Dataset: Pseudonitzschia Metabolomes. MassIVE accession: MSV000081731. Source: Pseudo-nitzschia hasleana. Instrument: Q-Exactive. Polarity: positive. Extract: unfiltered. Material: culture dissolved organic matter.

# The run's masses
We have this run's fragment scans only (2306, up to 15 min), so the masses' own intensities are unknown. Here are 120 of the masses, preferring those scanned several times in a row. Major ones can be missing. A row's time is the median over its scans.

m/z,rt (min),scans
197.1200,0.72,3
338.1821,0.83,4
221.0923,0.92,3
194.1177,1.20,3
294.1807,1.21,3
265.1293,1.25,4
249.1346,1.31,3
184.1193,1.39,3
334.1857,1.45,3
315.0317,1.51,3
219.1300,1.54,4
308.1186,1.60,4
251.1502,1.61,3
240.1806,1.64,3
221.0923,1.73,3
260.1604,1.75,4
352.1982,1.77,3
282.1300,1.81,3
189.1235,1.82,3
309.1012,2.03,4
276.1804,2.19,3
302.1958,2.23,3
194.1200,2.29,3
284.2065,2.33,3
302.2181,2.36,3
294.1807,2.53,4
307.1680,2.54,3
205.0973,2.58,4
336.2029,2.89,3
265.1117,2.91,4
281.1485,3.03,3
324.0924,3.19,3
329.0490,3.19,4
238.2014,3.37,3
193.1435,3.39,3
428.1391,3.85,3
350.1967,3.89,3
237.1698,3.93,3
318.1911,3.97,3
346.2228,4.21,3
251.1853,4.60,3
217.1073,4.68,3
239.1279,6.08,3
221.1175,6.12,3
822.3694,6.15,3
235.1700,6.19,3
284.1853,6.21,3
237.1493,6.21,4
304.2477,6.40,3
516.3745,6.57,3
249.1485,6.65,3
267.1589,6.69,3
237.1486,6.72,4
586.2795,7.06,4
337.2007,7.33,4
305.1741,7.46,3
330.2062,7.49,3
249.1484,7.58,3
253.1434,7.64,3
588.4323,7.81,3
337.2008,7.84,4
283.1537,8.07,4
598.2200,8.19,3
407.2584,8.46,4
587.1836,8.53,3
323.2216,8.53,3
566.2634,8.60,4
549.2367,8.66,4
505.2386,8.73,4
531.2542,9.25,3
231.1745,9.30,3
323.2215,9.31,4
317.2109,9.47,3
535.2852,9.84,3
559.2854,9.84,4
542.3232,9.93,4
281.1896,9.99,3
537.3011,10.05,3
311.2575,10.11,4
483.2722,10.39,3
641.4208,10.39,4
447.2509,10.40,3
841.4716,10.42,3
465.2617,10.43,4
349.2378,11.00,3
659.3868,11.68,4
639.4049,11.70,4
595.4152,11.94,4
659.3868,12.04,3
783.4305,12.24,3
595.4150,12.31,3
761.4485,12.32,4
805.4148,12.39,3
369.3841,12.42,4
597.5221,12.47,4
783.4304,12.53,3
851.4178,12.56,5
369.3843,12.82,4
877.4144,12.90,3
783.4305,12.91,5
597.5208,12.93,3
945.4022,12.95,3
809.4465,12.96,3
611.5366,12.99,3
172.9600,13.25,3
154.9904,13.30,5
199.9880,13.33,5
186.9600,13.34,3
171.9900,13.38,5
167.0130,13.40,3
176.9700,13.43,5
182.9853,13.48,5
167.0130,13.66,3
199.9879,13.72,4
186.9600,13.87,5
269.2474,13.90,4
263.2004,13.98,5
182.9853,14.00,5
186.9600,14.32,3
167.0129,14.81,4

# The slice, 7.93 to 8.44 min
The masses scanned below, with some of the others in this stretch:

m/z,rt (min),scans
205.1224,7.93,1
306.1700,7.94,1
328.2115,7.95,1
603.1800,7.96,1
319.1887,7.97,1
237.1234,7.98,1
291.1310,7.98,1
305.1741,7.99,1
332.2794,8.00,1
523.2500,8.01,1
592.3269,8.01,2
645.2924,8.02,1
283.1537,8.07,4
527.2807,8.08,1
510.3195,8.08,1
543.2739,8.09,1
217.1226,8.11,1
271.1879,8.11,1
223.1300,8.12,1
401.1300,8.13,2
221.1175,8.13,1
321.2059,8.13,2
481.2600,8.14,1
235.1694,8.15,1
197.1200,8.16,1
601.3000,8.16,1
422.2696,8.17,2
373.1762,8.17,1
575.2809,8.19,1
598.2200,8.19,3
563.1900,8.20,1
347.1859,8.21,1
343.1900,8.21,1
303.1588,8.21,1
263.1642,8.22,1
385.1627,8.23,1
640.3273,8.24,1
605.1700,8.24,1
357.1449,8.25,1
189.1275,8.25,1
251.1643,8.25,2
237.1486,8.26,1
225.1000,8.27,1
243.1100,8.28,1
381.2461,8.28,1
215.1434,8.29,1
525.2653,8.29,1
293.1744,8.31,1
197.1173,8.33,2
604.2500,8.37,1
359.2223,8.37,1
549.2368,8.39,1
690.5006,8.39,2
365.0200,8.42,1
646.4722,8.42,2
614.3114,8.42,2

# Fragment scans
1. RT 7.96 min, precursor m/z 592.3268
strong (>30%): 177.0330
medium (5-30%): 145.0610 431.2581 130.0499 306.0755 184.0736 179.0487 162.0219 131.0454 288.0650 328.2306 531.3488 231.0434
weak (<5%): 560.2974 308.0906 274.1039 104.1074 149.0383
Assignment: Small ions: 145.0610 C5H9N2O3+, 130.0499 C5H8NO3+.

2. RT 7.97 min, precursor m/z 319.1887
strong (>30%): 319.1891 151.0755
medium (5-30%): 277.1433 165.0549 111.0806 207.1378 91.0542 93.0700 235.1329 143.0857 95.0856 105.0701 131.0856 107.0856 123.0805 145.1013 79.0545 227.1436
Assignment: Small ions: 145.1013 C11H13+, 143.0857 C11H11+, 131.0856 C10H11+, 123.0805 C8H11O+, 111.0806 C7H11O+, 107.0856 C8H11+, 105.0701 C8H9+, 95.0856 C7H11+, 93.0700 C7H9+, 91.0542 C7H7+, 79.0545 C6H7+.

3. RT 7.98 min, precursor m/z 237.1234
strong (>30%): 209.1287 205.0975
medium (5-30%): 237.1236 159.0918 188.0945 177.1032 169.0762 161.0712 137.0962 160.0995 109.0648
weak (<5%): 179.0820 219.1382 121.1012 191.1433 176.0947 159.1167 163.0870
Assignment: Likely formula C12H16N2O3 ([M+H]+, ion C12H17N2O3+). Estimated probability 0.87.
Peak assignments: 109.0648 = C7H9O+; 137.0962 = C9H13O+; 159.0918 = C10H11N2+ loss of C2H6O3; 161.0712 = C9H9N2O+ loss of C3H8O2; 169.0762 = C11H9N2+; 177.1032 = C10H13N2O+ loss of C2H4O2; 179.0820 = C9H11N2O2+ loss of C3H6O; 188.0945 = C11H12N2O+•; 205.0975 = C11H13N2O2+ loss of CH4O; 209.1287 = C11H17N2O2+ loss of CO; 237.1236 = C12H17N2O3+ precursor
Ranked candidates for C12H16N2O3 [M+H]+: COCCN(C)c1ccc2c(c1)NC(=O)C2O: 0.07; 8-methoxy-4-(2-methoxyethyl)-1,3-dihydroquinoxalin-2-one, COCCN1CC(=O)Nc2c(OC)cccc21: 0.03; other: 0.90

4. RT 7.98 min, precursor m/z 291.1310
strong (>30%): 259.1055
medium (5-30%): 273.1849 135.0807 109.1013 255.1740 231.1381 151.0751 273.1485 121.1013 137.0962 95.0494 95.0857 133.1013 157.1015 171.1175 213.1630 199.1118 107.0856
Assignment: Tentative composition C10H19N4O6+. The call may need more than this one scan.

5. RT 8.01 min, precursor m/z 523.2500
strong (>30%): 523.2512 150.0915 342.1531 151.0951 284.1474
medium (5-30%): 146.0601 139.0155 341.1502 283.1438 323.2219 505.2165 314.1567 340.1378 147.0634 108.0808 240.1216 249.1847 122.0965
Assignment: Small ions: 150.0915 C9H12NO+, 122.0965 C8H12N+, 108.0808 C7H10N+.

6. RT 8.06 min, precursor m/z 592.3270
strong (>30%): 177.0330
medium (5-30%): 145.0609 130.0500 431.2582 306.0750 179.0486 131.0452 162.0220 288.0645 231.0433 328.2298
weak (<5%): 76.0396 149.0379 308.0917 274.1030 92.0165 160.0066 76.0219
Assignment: Small ions: 145.0609 C5H9N2O3+, 130.0500 C5H8NO3+.

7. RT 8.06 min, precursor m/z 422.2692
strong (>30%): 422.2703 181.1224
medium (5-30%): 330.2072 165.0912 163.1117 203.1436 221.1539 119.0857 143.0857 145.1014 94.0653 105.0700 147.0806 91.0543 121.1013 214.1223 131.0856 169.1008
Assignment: Formula candidates: C27H36NO3+, score 0.89. Assuming C27H36NO3+: peaks explained: 330.2072 C20H28NO3+, 221.1539 C14H21O2+, 214.1223 C14H16NO+, 203.1436 C14H19O+, 181.1224 C11H17O2+, 169.1008 C13H13+, 165.0912 C10H13O2+, 163.1117 C11H15O+, 147.0806 C10H11O+, 145.1014 C11H13+, 143.0857 C11H11+, 131.0856 C10H11+, 121.1013 C9H13+, 119.0857 C9H11+, 105.0700 C8H9+, 94.0653 C6H8N+, 91.0543 C7H7+.

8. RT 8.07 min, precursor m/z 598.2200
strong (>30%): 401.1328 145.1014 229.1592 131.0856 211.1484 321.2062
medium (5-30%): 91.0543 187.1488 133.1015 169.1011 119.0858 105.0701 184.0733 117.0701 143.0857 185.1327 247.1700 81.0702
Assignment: Small ions: 169.1011 C13H13+, 145.1014 C11H13+, 143.0857 C11H11+, 133.1015 C10H13+, 131.0856 C10H11+, 119.0858 C9H11+, 117.0701 C9H9+, 105.0701 C8H9+, 91.0543 C7H7+, 81.0702 C6H9+. Formula candidates: C31H37NO9P+, score 0.09.

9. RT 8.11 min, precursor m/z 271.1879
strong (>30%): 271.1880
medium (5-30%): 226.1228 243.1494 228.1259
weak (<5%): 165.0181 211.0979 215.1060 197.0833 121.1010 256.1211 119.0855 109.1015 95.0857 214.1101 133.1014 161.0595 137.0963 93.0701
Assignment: Tentative composition C13H28NaO4+. This ion alone may not settle the call.

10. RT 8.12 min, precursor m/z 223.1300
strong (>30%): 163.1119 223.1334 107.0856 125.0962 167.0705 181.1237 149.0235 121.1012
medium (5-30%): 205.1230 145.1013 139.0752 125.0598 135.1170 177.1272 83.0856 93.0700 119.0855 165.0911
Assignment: The ion is C13H19O3+. Estimated probability 0.92.
Peak assignments: 83.0856 = C6H11+; 93.0700 = C7H9+; 107.0856 = C8H11+; 119.0855 = C9H11+; 121.1012 = C9H13+; 125.0598 = C7H9O2+ loss of C6H10O; 125.0962 = C8H13O+ loss of C5H6O2; 135.1170 = C10H15+ loss of C3H4O3; 139.0752 = C8H11O2+ loss of C5H8O; 145.1013 = C11H13+ loss of C2H6O3; 163.1119 = C11H15O+ loss of C2H4O2; 165.0911 = C10H13O2+ loss of C3H6O; 167.0705 = C9H11O3+ loss of C4H8; 177.1272 = C12H17O+ loss of CH2O2; 205.1230 = C13H17O2+ loss of H2O; 223.1334 = C13H19O3+ precursor

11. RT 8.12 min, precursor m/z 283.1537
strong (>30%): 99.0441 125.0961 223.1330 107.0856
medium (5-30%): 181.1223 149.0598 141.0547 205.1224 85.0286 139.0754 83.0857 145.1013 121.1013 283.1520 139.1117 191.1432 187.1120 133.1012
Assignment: Likely formula C15H22O5 ([M+H]+, ion C15H23O5+). Estimated probability 0.86.
Peak assignments: 83.0857 = C6H11+; 85.0286 = C4H5O2+; 99.0441 = C5H7O2+; 107.0856 = C8H11+; 121.1013 = C9H13+; 125.0961 = C8H13O+; 133.1012 = C10H13+; 139.0754 = C8H11O2+; 139.1117 = C9H15O+; 141.0547 = C7H9O3+; 145.1013 = C11H13+; 149.0598 = C9H9O2+; 181.1223 = C11H17O2+; 187.1120 = C13H15O+; 191.1432 = C13H19O+ loss of C2H4O4; 205.1224 = C13H17O2+ loss of C2H6O3; 223.1330 = C13H19O3+ loss of C2H4O2; 283.1520 = C15H23O5+ precursor

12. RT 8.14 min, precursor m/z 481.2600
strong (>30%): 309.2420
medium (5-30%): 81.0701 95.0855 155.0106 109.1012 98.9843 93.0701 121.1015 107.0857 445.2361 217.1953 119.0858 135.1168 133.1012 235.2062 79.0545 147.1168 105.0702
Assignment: Small ions: 147.1168 C11H15+, 135.1168 C10H15+, 133.1012 C10H13+, 121.1015 C9H13+, 119.0858 C9H11+, 109.1012 C8H13+, 107.0857 C8H11+, 105.0702 C8H9+, 95.0855 C7H11+, 93.0701 C7H9+, 81.0701 C6H9+, 79.0545 C6H7+. Formula candidates: C20H42NaO11+, score 0.19.

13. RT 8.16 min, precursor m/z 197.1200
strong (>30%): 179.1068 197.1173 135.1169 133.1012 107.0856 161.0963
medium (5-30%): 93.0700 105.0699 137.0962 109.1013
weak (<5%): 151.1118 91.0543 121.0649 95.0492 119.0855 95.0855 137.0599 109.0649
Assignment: Likely formula C11H16O3 ([M+H]+, ion C11H17O3+). Estimated probability 0.86.
Peak assignments: 91.0543 = C7H7+; 93.0700 = C7H9+; 95.0492 = C6H7O+; 105.0699 = C8H9+ loss of C3H8O3; 107.0856 = C8H11+ loss of C3H6O3; 109.1013 = C8H13+ loss of C3H4O3; 119.0855 = C9H11+ loss of C2H6O3; 121.0649 = C8H9O+ loss of C3H8O2; 133.1012 = C10H13+ loss of CH2O2 + H2O; 135.1169 = C10H15+ loss of CH2O3; 137.0962 = C9H13O+ loss of C2H4O2; 151.1118 = C10H15O+ loss of CH2O2; 161.0963 = C11H13O+ loss of 2 H2O; 179.1068 = C11H15O2+ loss of H2O; 197.1173 = C11H17O3+ precursor
Ranked candidates for C11H16O3 [M+H]+: Loliolide, CC1(C)CC(O)CC2(C)OC(=O)C=C12: 0.29; other: 0.71

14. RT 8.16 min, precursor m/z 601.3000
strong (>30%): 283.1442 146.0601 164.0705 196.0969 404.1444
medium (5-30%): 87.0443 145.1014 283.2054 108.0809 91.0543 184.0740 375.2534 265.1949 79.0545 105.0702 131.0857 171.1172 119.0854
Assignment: Tentative composition C34H41N4O6+. A better scan would help confirm this. Estimated probability 0.82.
Peak assignments: 79.0545 = C6H7+; 87.0443 = C4H7O2+; 91.0543 = C7H7+; 105.0702 = C8H9+; 108.0809 = C7H10N+; 119.0854 = C9H11+; 131.0857 = C10H11+; 145.1014 = C11H13+; 146.0601 = C9H8NO+; 164.0705 = C9H10NO2+; 171.1172 = C13H15+; 196.0969 = C10H14NO3+; 265.1949 = C20H25+; 283.1442 = C17H19N2O2+; 283.2054 = C20H27O+

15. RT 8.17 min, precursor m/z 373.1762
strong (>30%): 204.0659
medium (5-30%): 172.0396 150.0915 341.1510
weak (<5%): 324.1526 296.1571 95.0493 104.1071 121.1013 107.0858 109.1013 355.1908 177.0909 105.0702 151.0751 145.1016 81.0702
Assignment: Tentative composition C20H25N2O5+. Estimated probability 0.78.
Peak assignments: 150.0915 = C9H12NO+; 172.0396 = C10H6NO2+; 204.0659 = C11H10NO3+; 341.1510 = C19H21N2O4+ loss of CH4O

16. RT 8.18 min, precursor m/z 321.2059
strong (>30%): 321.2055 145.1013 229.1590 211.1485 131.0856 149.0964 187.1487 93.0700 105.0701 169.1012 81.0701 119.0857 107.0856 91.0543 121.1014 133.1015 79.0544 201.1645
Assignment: The ion is C19H29O4+. Estimated probability 1.00.
Peak assignments: 79.0544 = C6H7+; 81.0701 = C6H9+; 91.0543 = C7H7+; 93.0700 = C7H9+; 105.0701 = C8H9+; 107.0856 = C8H11+; 119.0857 = C9H11+; 121.1014 = C9H13+; 131.0856 = C10H11+; 133.1015 = C10H13+; 145.1013 = C11H13+; 149.0964 = C10H13O+; 169.1012 = C13H13+; 187.1487 = C14H19+; 201.1645 = C15H21+; 211.1485 = C16H19+; 229.1590 = C16H21O+ loss of C3H8O3; 321.2055 = C19H29O4+ precursor

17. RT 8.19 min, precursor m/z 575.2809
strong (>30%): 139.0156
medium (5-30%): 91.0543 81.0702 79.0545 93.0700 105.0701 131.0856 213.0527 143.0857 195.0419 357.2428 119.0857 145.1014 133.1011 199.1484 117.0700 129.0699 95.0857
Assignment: Small ions: 145.1014 C11H13+, 143.0857 C11H11+, 133.1011 C10H13+, 131.0856 C10H11+, 129.0699 C10H9+, 119.0857 C9H11+, 117.0700 C9H9+, 105.0701 C8H9+, 95.0857 C7H11+, 93.0700 C7H9+, 91.0543 C7H7+, 81.0702 C6H9+, 79.0545 C6H7+. Formula candidates: C24H48O13P+, score 0.38; C29H44NaO10+, score 0.09.

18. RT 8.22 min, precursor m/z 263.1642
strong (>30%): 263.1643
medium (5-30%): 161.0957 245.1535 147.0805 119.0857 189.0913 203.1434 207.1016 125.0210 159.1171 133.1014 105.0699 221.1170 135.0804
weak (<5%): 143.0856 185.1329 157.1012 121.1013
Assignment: The ion is C16H23O3+. Estimated probability 1.00.
Peak assignments: 105.0699 = C8H9+; 119.0857 = C9H11+; 121.1013 = C9H13+; 133.1014 = C10H13+; 135.0804 = C9H11O+; 143.0856 = C11H11+; 147.0805 = C10H11O+; 157.1012 = C12H13+; 159.1171 = C12H15+; 161.0957 = C11H13O+; 185.1329 = C14H17+ loss of C2H6O3; 189.0913 = C12H13O2+ loss of C4H10O; 203.1434 = C14H19O+ loss of C2H4O2; 207.1016 = C12H15O3+ loss of C4H8; 221.1170 = C13H17O3+ loss of C3H6; 245.1535 = C16H21O2+ loss of H2O; 263.1643 = C16H23O3+ precursor

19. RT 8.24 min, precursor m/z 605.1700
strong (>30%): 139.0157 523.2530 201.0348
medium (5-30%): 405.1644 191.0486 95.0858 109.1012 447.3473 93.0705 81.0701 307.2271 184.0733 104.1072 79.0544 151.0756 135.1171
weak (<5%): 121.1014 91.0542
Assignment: Small ions: 135.1171 C10H15+, 109.1012 C8H13+, 104.1072 C5H14NO+, 95.0858 C7H11+, 93.0705 C7H9+, 81.0701 C6H9+, 79.0544 C6H7+.

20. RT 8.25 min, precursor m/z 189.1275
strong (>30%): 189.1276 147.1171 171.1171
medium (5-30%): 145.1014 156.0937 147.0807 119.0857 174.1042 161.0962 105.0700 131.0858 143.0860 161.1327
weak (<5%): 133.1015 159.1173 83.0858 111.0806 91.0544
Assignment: The ion is C13H17O+. Estimated probability 1.00.
Peak assignments: 83.0858 = C6H11+; 91.0544 = C7H7+ loss of C6H10O; 105.0700 = C8H9+ loss of C5H8O; 111.0806 = C7H11O+ loss of C6H6; 119.0857 = C9H11+ loss of C4H6O; 131.0858 = C10H11+ loss of C3H6O; 133.1015 = C10H13+ loss of C3H4O; 143.0860 = C11H11+ loss of C2H6O; 145.1014 = C11H13+ loss of C2H4O; 147.0807 = C10H11O+ loss of C3H6; 147.1171 = C11H15+ loss of C2H2O; 156.0937 = C12H12+•; 159.1173 = C12H15+ loss of CH2O; 161.0962 = C11H13O+ loss of C2H4; 161.1327 = C12H17+ loss of CO; 171.1171 = C13H15+ loss of H2O; 174.1042 = C12H14O+•; 189.1276 = C13H17O+ precursor

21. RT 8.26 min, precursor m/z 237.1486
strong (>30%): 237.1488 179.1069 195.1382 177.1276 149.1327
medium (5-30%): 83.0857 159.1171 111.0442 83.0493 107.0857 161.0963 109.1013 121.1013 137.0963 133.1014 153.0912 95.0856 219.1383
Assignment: Likely formula C14H20O3 ([M+H]+, ion C14H21O3+). Estimated probability 0.78.
Peak assignments: 83.0493 = C5H7O+; 83.0857 = C6H11+; 95.0856 = C7H11+; 107.0857 = C8H11+; 109.1013 = C8H13+; 111.0442 = C6H7O2+; 121.1013 = C9H13+; 133.1014 = C10H13+; 137.0963 = C9H13O+; 149.1327 = C11H17+ loss of C3H4O3; 153.0912 = C9H13O2+ loss of C5H8O; 159.1171 = C12H15+ loss of C2H6O3; 161.0963 = C11H13O+ loss of C3H8O2; 177.1276 = C12H17O+ loss of C2H4O2; 179.1069 = C11H15O2+ loss of C3H6O; 195.1382 = C12H19O2+ loss of C2H2O; 219.1383 = C14H19O2+ loss of H2O; 237.1488 = C14H21O3+ precursor

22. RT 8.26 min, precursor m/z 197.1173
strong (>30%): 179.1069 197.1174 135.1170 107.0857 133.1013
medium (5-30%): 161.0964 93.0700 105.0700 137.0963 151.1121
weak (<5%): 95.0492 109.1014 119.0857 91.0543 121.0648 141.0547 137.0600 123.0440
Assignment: C11H16O3, seen as [M+H]+. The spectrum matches Loliolide, CC1(C)CC(O)CC2(C)OC(=O)C=C12 (MSI level 2).
Peak assignments: 91.0543 = C7H7+; 93.0700 = C7H9+; 95.0492 = C6H7O+; 105.0700 = C8H9+ loss of C3H8O3; 107.0857 = C8H11+ loss of C3H6O3; 109.1014 = C8H13+ loss of C3H4O3; 119.0857 = C9H11+ loss of C2H6O3; 121.0648 = C8H9O+ loss of C3H8O2; 123.0440 = C7H7O2+ loss of C4H10O; 133.1013 = C10H13+ loss of CH2O2 + H2O; 135.1170 = C10H15+ loss of CH2O3; 137.0600 = C8H9O2+ loss of C3H8O; 137.0963 = C9H13O+ loss of C2H4O2; 151.1121 = C10H15O+ loss of CH2O2; 161.0964 = C11H13O+ loss of 2 H2O; 179.1069 = C11H15O2+ loss of H2O; 197.1174 = C11H17O3+ precursor

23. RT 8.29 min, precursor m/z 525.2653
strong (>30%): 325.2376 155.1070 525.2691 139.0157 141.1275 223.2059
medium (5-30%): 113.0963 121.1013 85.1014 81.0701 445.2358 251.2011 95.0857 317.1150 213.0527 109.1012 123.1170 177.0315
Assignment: Formula candidates: C24H46O8PS+, score 0.63. Top candidate: [M+H]+ of C24H45O8PS. Assuming C24H46O8PS+: fragments: 445.2358 C22H38O7P+, 325.2376 C19H33O4+, 317.1150 C14H22O6P+, 251.2011 C16H27O2+, 223.2059 C15H27O+, 213.0527 C6H14O6P+, 177.0315 C6H10O4P+, 155.1070 C9H15O2+, 141.1275 C9H17O+, 139.0157 C3H8O4P+, 123.1170 C9H15+, 121.1013 C9H13+, 113.0963 C7H13O+, 109.1012 C8H13+, 95.0857 C7H11+, 85.1014 C6H13+, 81.0701 C6H9+.

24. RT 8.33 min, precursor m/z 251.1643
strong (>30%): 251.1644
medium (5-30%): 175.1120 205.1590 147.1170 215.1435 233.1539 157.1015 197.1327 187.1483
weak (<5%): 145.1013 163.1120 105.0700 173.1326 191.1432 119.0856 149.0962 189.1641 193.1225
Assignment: Likely formula C15H22O3 ([M+H]+, ion C15H23O3+). Estimated probability 0.93.
Peak assignments: 105.0700 = C8H9+; 119.0856 = C9H11+; 145.1013 = C11H13+; 147.1170 = C11H15+; 149.0962 = C10H13O+; 157.1015 = C12H13+; 163.1120 = C11H15O+ loss of C4H8O2; 173.1326 = C13H17+ loss of C2H6O3; 175.1120 = C12H15O+ loss of C3H8O2; 187.1483 = C14H19+ loss of CH2O2 + H2O; 189.1641 = C14H21+ loss of CH2O3; 191.1432 = C13H19O+ loss of C2H4O2; 193.1225 = C12H17O2+ loss of C3H6O; 197.1327 = C15H17+ loss of 3 H2O; 205.1590 = C14H21O+ loss of CH2O2; 215.1435 = C15H19O+ loss of 2 H2O; 233.1539 = C15H21O2+ loss of H2O; 251.1644 = C15H23O3+ precursor

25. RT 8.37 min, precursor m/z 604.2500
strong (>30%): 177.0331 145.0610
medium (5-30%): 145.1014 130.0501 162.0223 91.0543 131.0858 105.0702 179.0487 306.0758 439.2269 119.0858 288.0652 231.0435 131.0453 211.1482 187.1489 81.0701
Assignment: Small ions: 145.1014 C11H13+, 145.0610 C5H9N2O3+, 131.0858 C10H11+, 130.0501 C5H8NO3+, 119.0858 C9H11+, 105.0702 C8H9+, 91.0543 C7H7+, 81.0701 C6H9+. Formula candidates: C21H42N5O13S+, score 0.32.

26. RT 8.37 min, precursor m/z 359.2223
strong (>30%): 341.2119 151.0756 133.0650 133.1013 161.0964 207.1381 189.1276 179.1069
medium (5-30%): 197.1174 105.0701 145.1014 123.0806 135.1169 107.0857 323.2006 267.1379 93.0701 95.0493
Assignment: The ion is C22H31O4+. Estimated probability 1.00.
Peak assignments: 93.0701 = C7H9+; 95.0493 = C6H7O+; 105.0701 = C8H9+; 107.0857 = C8H11+; 123.0806 = C8H11O+; 133.0650 = C9H9O+; 133.1013 = C10H13+; 135.1169 = C10H15+; 145.1014 = C11H13+; 151.0756 = C9H11O2+; 161.0964 = C11H13O+; 179.1069 = C11H15O2+; 189.1276 = C13H17O+; 197.1174 = C11H17O3+; 207.1381 = C13H19O2+; 323.2006 = C22H27O2+ loss of 2 H2O; 341.2119 = C22H29O3+ loss of H2O

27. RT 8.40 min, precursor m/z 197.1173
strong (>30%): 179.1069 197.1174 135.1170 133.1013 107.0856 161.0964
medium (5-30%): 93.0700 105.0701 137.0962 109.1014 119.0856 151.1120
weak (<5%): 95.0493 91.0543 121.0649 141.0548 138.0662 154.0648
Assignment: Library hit: Loliolide; C11H16O3; [M+H]+; CC1(C)CC(O)CC2(C)OC(=O)C=C12. Belongs to Benzofurans.
Peak assignments: 91.0543 = C7H7+; 93.0700 = C7H9+; 95.0493 = C6H7O+; 105.0701 = C8H9+ loss of C3H8O3; 107.0856 = C8H11+ loss of C3H6O3; 109.1014 = C8H13+ loss of C3H4O3; 119.0856 = C9H11+ loss of C2H6O3; 121.0649 = C8H9O+ loss of C3H8O2; 133.1013 = C10H13+ loss of CH2O2 + H2O; 135.1170 = C10H15+ loss of CH2O3; 137.0962 = C9H13O+ loss of C2H4O2; 151.1120 = C10H15O+ loss of CH2O2; 161.0964 = C11H13O+ loss of 2 H2O; 179.1069 = C11H15O2+ loss of H2O; 197.1174 = C11H17O3+ precursor

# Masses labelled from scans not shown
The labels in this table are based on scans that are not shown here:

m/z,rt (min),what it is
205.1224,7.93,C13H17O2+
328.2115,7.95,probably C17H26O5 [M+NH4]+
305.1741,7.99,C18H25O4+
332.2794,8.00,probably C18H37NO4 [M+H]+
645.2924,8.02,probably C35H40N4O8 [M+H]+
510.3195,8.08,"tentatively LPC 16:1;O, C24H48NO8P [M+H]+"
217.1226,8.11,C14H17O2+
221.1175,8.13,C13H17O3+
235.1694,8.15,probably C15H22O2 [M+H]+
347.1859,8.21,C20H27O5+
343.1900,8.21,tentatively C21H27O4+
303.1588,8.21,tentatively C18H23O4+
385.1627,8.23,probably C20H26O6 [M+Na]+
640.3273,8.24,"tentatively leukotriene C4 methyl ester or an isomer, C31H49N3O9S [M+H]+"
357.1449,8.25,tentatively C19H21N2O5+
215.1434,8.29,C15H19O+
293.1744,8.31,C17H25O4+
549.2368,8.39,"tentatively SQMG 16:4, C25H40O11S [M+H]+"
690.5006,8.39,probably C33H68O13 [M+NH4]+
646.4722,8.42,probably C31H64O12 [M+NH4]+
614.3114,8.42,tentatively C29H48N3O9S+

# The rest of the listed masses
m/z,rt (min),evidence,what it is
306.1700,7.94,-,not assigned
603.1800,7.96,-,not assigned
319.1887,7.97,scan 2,not assigned
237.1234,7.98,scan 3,probably C12H16N2O3 [M+H]+
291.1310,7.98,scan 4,tentatively C10H19N4O6+
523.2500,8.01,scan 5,not assigned
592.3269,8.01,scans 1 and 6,not assigned
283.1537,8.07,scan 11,probably C15H22O5 [M+H]+
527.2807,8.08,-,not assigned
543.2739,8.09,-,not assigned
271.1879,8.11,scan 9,tentatively C13H28NaO4+
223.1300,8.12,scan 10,C13H19O3+
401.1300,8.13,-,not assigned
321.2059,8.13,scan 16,C19H29O4+
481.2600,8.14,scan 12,not assigned
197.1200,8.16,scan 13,probably C11H16O3 [M+H]+
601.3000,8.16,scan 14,tentatively C34H41N4O6+
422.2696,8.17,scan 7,not assigned
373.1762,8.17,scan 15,tentatively C20H25N2O5+
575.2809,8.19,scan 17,not assigned
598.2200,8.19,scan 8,not assigned
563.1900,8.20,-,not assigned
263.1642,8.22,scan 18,C16H23O3+
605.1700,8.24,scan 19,not assigned
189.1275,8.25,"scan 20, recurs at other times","C13H17O+ (perhaps background, or a peak's tail)"
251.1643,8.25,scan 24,probably C15H22O3 [M+H]+
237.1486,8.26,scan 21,probably C14H20O3 [M+H]+
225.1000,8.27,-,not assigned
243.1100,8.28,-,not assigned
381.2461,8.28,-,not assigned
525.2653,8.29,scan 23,not assigned
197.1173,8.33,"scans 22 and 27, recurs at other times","putatively Loliolide, C11H16O3 [M+H]+ (perhaps background, or a peak's tail)"
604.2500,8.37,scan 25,not assigned
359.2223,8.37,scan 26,C22H31O4+
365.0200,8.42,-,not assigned